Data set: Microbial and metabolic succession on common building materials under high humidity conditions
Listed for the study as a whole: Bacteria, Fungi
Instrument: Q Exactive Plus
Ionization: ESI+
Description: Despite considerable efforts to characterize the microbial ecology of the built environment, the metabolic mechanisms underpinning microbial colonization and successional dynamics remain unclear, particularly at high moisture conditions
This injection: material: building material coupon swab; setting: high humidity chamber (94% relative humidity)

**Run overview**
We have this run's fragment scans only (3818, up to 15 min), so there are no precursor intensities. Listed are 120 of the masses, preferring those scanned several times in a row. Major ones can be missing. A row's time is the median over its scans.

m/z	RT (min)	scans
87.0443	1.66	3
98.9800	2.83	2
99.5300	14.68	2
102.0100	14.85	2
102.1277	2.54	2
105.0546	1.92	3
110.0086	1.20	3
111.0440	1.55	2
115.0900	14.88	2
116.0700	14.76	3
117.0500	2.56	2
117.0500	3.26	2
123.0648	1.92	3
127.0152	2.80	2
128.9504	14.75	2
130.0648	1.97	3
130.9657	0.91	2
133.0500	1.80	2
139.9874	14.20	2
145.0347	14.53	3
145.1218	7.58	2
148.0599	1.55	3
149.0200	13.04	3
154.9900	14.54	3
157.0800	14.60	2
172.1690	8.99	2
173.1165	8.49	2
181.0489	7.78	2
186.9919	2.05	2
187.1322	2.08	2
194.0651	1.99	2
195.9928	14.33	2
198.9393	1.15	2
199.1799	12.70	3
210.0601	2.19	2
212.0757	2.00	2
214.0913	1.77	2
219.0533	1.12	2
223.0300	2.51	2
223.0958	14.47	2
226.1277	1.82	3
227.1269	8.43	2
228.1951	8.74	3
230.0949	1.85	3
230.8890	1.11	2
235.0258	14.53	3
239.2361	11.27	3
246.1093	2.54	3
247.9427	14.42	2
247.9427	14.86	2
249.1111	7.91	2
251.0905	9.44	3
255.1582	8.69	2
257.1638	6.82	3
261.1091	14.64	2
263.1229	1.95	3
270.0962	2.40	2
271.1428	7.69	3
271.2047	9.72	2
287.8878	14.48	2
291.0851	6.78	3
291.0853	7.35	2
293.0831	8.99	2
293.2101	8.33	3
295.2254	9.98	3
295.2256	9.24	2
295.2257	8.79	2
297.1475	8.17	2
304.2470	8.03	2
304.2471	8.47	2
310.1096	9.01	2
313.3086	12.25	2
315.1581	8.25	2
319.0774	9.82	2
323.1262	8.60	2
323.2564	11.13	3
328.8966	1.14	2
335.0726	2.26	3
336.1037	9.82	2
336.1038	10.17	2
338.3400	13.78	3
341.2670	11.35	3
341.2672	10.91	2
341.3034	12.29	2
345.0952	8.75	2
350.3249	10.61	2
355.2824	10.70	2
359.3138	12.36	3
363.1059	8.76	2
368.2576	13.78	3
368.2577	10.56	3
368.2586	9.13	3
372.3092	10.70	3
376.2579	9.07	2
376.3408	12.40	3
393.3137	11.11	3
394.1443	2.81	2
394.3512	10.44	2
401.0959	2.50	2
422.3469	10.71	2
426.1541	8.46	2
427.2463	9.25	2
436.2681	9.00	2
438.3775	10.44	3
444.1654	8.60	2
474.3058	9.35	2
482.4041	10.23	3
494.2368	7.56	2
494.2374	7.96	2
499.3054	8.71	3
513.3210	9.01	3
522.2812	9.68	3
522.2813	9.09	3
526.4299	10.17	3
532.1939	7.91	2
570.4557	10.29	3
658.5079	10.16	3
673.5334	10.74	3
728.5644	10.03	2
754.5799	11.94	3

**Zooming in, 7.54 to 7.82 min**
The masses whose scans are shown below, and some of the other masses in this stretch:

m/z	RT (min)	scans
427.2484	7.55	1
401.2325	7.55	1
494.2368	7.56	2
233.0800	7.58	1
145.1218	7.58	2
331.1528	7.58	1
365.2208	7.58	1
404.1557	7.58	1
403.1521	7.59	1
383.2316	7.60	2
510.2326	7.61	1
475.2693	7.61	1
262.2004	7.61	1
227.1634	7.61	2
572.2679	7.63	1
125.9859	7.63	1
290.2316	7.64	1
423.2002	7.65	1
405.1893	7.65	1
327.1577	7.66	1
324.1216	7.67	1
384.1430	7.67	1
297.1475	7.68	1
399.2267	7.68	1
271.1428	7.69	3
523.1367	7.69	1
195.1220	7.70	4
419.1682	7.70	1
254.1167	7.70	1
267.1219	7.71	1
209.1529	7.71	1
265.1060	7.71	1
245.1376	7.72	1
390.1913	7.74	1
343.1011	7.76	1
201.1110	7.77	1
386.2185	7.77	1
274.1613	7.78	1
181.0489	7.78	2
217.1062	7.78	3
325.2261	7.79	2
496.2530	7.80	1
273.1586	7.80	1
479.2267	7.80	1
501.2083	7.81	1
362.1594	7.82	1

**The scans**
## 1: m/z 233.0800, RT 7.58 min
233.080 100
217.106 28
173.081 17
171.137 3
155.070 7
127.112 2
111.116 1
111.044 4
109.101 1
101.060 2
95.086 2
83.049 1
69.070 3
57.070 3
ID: Composition C13H13O4+; not identified further. This scan alone may not settle the call.

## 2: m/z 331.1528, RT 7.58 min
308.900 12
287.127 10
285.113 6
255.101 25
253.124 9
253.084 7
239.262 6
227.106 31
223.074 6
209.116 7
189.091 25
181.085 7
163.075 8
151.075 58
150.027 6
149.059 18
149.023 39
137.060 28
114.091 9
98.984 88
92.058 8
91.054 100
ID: C19H23O5+; most likely C19H22O5 as [M+H]+. No structure assigned.
Fragment ions: 91.054 C7H7+; 137.060 C8H9O2+; 149.023 C8H5O3+; 149.059 C9H9O2+; 151.075 C9H11O2+; 163.075 C10H11O2+; 189.091 C12H13O2+; 209.116 C12H17O3+; 227.106 C15H15O2+; 253.084 C16H13O3+; 255.101 C16H15O3+ (C3H8O2 lost); 285.113 C17H17O4+ (C2H6O lost); 287.127 C17H19O4+ (C2H4O lost)

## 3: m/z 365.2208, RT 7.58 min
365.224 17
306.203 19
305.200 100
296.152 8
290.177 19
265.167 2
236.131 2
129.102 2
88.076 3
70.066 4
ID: Composition C23H29N2O2+; not identified further.
Fragment ions: 290.177 C20H22N2+•; 305.200 C21H25N2+ (C2H4O2 lost); 365.224 C23H29N2O2+ (precursor)

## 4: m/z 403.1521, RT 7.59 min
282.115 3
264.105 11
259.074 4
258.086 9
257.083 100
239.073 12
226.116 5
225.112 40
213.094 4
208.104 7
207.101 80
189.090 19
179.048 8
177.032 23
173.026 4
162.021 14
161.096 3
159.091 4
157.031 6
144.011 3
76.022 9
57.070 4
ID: Candidate ion formulas, none certain: C17H27N2O7S+, score 0.17.

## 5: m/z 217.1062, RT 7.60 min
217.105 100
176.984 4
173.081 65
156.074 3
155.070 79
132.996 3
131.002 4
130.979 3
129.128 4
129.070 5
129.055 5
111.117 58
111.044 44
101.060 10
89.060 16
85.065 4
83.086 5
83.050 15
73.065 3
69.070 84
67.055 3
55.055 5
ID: C9H14N4NaO+ fits the precursor's mass; [M+Na]+ of C9H14N4O. Structure not assigned.
Fragment ions: 55.055 C4H7+; 69.070 C5H9+; 83.050 C5H7O+; 83.086 C6H11+; 85.065 C5H9O+; 173.081 C7H10N4Na+ (C2H4O lost); 217.105 C9H14N4NaO+ (precursor)

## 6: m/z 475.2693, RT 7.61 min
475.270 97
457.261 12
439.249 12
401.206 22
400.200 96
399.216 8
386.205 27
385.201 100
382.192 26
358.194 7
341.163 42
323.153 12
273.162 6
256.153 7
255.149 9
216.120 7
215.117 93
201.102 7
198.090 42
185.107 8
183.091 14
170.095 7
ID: C28H35N4O3+; most likely C28H34N4O3 as [M+H]+. No structure assigned.
Fragment ions: 170.095 C12H12N+; 183.091 C12H11N2+; 185.107 C12H13N2+; 198.090 C13H12NO+; 201.102 C12H13N2O+; 215.117 C13H15N2O+; 255.149 C16H19N2O+; 323.153 C20H21NO3+•; 341.163 C23H21N2O+; 382.192 C25H24N3O+; 385.201 C24H25N4O+ (C4H10O2 lost); 399.216 C25H27N4O+ (C3H8O2 lost); 400.200 C25H26N3O2+ (C3H9NO lost); 439.249 C28H31N4O+ (2 H2O lost); 457.261 C28H33N4O2+ (H2O lost); 475.270 C28H35N4O3+ (precursor)

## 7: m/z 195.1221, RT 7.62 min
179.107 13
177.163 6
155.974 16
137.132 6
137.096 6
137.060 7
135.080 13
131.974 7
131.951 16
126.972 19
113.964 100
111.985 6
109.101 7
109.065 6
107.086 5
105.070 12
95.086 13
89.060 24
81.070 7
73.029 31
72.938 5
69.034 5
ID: C8H19O5+; most likely C8H18O5 as [M+H]+. No structure assigned. Much of the strong signal is not assigned to this ion.

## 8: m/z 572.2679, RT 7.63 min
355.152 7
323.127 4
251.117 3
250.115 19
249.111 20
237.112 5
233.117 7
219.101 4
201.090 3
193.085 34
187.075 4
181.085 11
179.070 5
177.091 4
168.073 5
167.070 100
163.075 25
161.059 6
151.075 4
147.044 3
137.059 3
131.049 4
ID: Tentatively Ssioriside, COc1cc(CC(CO)C(COC2OCC(O)C(O)C2O)Cc2cc(OC)c(O)c(OC)c2)cc(OC)c1O or a related isomer (C27H38O12, [M+NH4]+). Class: Lignan glycosides.
Fragment ions: 151.075 C9H11O2+; 161.059 C10H9O2+; 163.075 C10H11O2+; 167.070 C9H11O3+; 177.091 C11H13O2+; 179.070 C10H11O3+; 181.085 C10H13O3+; 187.075 C12H11O2+; 193.085 C11H13O3+; 233.117 C14H17O3+; 237.112 C13H17O4+; 249.111 C14H17O4+

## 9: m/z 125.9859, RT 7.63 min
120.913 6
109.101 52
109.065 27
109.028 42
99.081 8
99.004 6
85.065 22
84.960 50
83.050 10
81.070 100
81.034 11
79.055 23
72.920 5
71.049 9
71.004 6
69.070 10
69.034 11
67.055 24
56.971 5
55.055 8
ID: Not annotated.

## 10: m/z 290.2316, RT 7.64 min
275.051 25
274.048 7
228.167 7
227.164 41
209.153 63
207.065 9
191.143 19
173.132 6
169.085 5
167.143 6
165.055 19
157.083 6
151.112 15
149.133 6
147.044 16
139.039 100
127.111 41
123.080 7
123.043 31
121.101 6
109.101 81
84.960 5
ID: Ion formula probably C15H32NO4+.
Fragment ions: 109.101 C8H13+; 121.101 C9H13+; 123.043 C7H7O2+; 123.080 C8H11O+; 127.111 C8H15O+; 149.133 C11H17+; 151.112 C10H15O+; 173.132 C13H17+; 191.143 C13H19O+; 209.153 C13H21O2+; 227.164 C13H23O3+

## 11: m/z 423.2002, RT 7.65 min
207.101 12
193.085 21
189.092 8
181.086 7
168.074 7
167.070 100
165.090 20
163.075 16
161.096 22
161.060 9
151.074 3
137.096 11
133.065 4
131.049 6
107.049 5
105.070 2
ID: Ion formula probably C22H31O8+. Another ion of the same compound would help confirm this.
Fragment ions: 107.049 C7H7O+; 131.049 C9H7O+; 133.065 C9H9O+; 137.096 C9H13O+; 161.060 C10H9O2+; 161.096 C11H13O+; 163.075 C10H11O2+; 165.090 C10H13O2+; 167.070 C9H11O3+; 181.086 C10H13O3+; 189.092 C12H13O2+; 193.085 C11H13O3+; 207.101 C12H15O3+

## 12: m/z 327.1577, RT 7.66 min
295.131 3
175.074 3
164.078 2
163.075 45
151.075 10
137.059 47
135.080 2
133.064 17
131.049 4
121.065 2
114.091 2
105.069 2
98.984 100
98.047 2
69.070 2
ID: Composition C20H23O4+; not identified further.
Fragment ions: 133.064 C9H9O+; 137.059 C8H9O2+; 151.075 C9H11O2+; 163.075 C10H11O2+

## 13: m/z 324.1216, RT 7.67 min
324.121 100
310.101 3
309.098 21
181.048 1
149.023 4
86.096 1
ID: Composition C19H18NO4+; not identified further.
Fragment ions: 149.023 C8H5O3+; 181.048 C9H9O4+; 309.098 C18H15NO4+•; 324.121 C19H18NO4+ (precursor)

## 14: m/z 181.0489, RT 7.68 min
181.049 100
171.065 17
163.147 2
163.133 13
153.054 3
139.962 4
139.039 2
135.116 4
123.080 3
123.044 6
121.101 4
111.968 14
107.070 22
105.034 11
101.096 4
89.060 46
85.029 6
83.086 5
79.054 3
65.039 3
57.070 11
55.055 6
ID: Ion formula probably C9H9O4+.

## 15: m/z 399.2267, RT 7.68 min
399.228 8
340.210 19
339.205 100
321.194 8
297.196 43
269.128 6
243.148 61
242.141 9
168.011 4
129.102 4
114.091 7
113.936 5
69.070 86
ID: Ion formula probably C23H31N2O4+.
Fragment ions: 69.070 C5H9+; 114.091 C6H12NO+; 129.102 C6H13N2O+; 243.148 C15H19N2O+; 269.128 C16H17N2O2+; 297.196 C19H25N2O+; 321.194 C21H25N2O+ (C2H6O3 lost); 339.205 C21H27N2O2+ (C2H4O2 lost); 399.228 C23H31N2O4+ (precursor)
Candidates for C23H30N2O4 [M+H]+, with the chance of each: 7% Secofumigaclavine B, C=CC(C)(C)C(=O)Nc1cccc2c1C(=O)CC1C2C(OC(C)=O)C(C)CN1C; 5% CCc1c(C)nc(OC)c(NC(C)=O)c1C(C)(OC(C)=O)c1cc(C)cc(C)c1; 88% not listed

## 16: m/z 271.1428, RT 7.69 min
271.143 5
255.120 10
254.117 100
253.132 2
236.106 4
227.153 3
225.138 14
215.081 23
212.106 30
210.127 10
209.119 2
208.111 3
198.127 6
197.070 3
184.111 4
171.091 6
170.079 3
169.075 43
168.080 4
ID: C16H19N2O2+; most likely C16H18N2O2 as [M+H]+. No structure assigned.
Fragment ions: 168.080 C12H10N+; 169.075 C11H9N2+; 171.091 C11H11N2+; 184.111 C13H14N+ (C3H5NO2 lost); 198.127 C14H16N+ (C2H3NO2 lost); 210.127 C15H16N+ (CH3NO2 lost); 212.106 C14H14NO+ (C2H5NO lost); 215.081 C12H11N2O2+ (C4H8 lost); 225.138 C15H17N2+ (CH2O2 lost); 254.117 C16H16NO2+ (NH3 lost); 271.143 C16H19N2O2+ (precursor)
Candidates for C16H18N2O2 [M+H]+, with the chance of each: 24% clavicipitic acid, CC(C)=CC1NC(C(=O)O)Cc2c[nH]c3cccc1c23; 5% CC1=CCc2cccc3[nH]cc(c23)CC(C(=O)O)NC1; 5% CC(C)=CCc1cccc2c(CC(=N)C(=O)O)c[nH]c12 (in silico); 4% C=C(C)C=Cc1cccc2[nH]cc(CC(N)C(=O)O)c12; 62% not listed

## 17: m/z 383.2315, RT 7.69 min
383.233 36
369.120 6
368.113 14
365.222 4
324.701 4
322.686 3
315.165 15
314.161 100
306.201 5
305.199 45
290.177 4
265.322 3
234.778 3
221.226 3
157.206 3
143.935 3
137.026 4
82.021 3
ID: Candidate ion formulas, none certain: C23H31N2O3+, score 0.79. Top candidate: [M+H]+ of C23H30N2O3.

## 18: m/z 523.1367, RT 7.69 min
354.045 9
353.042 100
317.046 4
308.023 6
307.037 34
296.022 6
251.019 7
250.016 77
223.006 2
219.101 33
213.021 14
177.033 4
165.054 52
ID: Candidate ion formulas, none certain: C23H27N2O10S+, score 0.14.

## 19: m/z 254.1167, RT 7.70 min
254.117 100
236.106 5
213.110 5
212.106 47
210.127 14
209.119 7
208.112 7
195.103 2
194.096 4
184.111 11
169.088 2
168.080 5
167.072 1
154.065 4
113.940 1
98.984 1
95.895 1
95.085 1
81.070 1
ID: Comes out with scan 16, and the two masses fit one molecule, C16H18N2O2, as [M+H]+ there and [M+H-NH3]+ here. That would make the ion C16H16NO2+.
Fragment ions: 154.065 C11H8N+; 168.080 C12H10N+ (C4H6O2 lost); 184.111 C13H14N+ (C3H2O2 lost); 194.096 C14H12N+ (C2H4O2 lost); 208.112 C15H14N+ (CH2O2 lost); 209.119 C15H15N+•; 210.127 C15H16N+ (CO2 lost); 212.106 C14H14NO+ (C2H2O lost); 236.106 C16H14NO+ (H2O lost); 254.117 C16H16NO2+ (precursor)

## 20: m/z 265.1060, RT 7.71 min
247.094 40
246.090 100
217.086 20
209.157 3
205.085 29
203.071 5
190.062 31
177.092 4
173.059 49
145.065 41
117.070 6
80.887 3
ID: Neutral losses: C2H4O2 to 205.085. By mass alone: 117.070 C9H9+.

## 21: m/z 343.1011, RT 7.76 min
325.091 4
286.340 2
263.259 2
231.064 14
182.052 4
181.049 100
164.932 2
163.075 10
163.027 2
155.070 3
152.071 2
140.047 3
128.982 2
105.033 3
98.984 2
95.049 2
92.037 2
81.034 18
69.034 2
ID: Tentatively COc1cc(C(=O)OCC2OC(O)C(O)C(O)C2O)cc(OC)c1O or a related isomer (C15H20O10, [M+H-H2O]+). Class: Tannins.
Fragment ions: 81.034 C5H5O+; 163.075 C10H11O2+; 181.049 C9H9O4+; 231.064 C13H11O4+; 325.091 C15H17O8+ (H2O lost)

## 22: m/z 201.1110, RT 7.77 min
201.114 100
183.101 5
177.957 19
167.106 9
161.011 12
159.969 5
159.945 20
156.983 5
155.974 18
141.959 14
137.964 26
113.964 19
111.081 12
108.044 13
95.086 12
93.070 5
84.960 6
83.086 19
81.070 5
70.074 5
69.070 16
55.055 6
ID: Neutral losses: H2O to 183.101, C5H8O4 to 69.070, C6H10O4 to 55.055. By mass alone: 111.081 C7H11O+, 95.086 C7H11+, 93.070 C7H9+, 83.086 C6H11+, 81.070 C6H9+, 69.070 C5H9+, 55.055 C4H7+.

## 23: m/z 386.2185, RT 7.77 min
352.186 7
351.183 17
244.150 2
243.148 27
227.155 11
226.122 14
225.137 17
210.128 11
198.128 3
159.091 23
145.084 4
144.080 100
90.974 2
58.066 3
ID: Neutral losses: H2O + NH3 to 351.183. By mass alone: 159.091 C10H11N2+, 144.080 C10H10N+.

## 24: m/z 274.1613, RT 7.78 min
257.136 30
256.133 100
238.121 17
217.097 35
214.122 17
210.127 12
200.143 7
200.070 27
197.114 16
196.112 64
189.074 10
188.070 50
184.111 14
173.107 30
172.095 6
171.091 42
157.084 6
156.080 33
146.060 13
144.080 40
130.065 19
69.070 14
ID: Ion formula probably C16H21N2O2+. What was isolated is the M+1 isotope of that ion.

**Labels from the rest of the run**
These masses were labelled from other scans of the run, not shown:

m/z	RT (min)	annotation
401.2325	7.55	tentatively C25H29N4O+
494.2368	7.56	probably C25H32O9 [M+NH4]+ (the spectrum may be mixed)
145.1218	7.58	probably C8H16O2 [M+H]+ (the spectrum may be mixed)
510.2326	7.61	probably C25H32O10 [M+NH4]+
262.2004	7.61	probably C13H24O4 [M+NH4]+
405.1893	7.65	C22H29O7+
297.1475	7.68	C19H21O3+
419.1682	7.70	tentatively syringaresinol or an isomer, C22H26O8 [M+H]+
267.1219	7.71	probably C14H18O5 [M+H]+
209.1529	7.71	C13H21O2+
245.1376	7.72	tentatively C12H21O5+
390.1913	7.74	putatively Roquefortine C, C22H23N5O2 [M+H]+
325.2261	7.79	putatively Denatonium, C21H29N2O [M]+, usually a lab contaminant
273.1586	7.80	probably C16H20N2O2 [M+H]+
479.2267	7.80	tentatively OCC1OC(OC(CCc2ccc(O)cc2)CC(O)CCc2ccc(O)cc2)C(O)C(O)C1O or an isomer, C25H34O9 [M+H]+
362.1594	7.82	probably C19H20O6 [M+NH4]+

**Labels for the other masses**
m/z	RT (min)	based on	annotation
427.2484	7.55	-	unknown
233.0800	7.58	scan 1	probably C13H13O4+
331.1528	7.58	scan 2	probably C19H22O5 [M+H]+
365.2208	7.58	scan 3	C23H29N2O2+
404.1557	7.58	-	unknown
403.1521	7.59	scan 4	unknown
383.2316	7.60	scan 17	unknown
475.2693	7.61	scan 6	probably C28H34N4O3 [M+H]+
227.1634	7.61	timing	probably [M+H-H2O]+ of the molecule that gives 262.2004 (C13H24O4)
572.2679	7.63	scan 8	tentatively Ssioriside or an isomer, C27H38O12 [M+NH4]+
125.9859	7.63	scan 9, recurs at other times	unknown (perhaps background, or a peak's tail)
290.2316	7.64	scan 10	tentatively C15H32NO4+
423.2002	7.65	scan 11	tentatively C22H31O8+
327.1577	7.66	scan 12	C20H23O4+
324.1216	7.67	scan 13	C19H18NO4+
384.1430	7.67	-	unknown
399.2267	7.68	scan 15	tentatively C23H31N2O4+
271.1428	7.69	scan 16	probably C16H18N2O2 [M+H]+
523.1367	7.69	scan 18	unknown
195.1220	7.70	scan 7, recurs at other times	probably C8H18O5 [M+H]+ (the spectrum may be mixed) (perhaps background, or a peak's tail)
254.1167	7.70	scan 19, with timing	probably [M+H-NH3]+ of the molecule that gives 271.1428 (C16H18N2O2)
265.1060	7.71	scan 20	unknown
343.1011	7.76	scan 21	tentatively COc1cc(C(=O)OCC2OC(O)C(O)C(O)C2O)cc(OC)c1O or an isomer, C15H20O10 [M+H-H2O]+
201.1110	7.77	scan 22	unknown
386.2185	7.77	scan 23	unknown
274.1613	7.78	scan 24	perhaps an isotope peak of C16H21N2O2+
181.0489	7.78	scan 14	tentatively C9H9O4+
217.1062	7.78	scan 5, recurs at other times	probably C9H14N4O [M+Na]+ (perhaps background, or a peak's tail)
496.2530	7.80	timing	probably [M+NH4]+ of the molecule that gives 479.2267 (C25H34O9)
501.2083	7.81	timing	probably [M+Na]+ of the molecule that gives 479.2267 (C25H34O9)

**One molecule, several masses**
- At 7.61 min, 2 masses probably come from one molecule, C13H24O4: 262.2004 [M+NH4]+ and 227.1634 [M+H-H2O]+.
- At 7.69 min, 2 masses probably come from one molecule, C16H18N2O2: 271.1428 [M+H]+ and 254.1167 [M+H-NH3]+.
- At 7.80 min, 3 masses probably come from one molecule, tentatively OCC1OC(OC(CCc2ccc(O)cc2)CC(O)CCc2ccc(O)cc2)C(O)C(O)C1O or an isomer (C25H34O9): 479.2267 [M+H]+, 501.2083 [M+Na]+ and 496.2530 [M+NH4]+.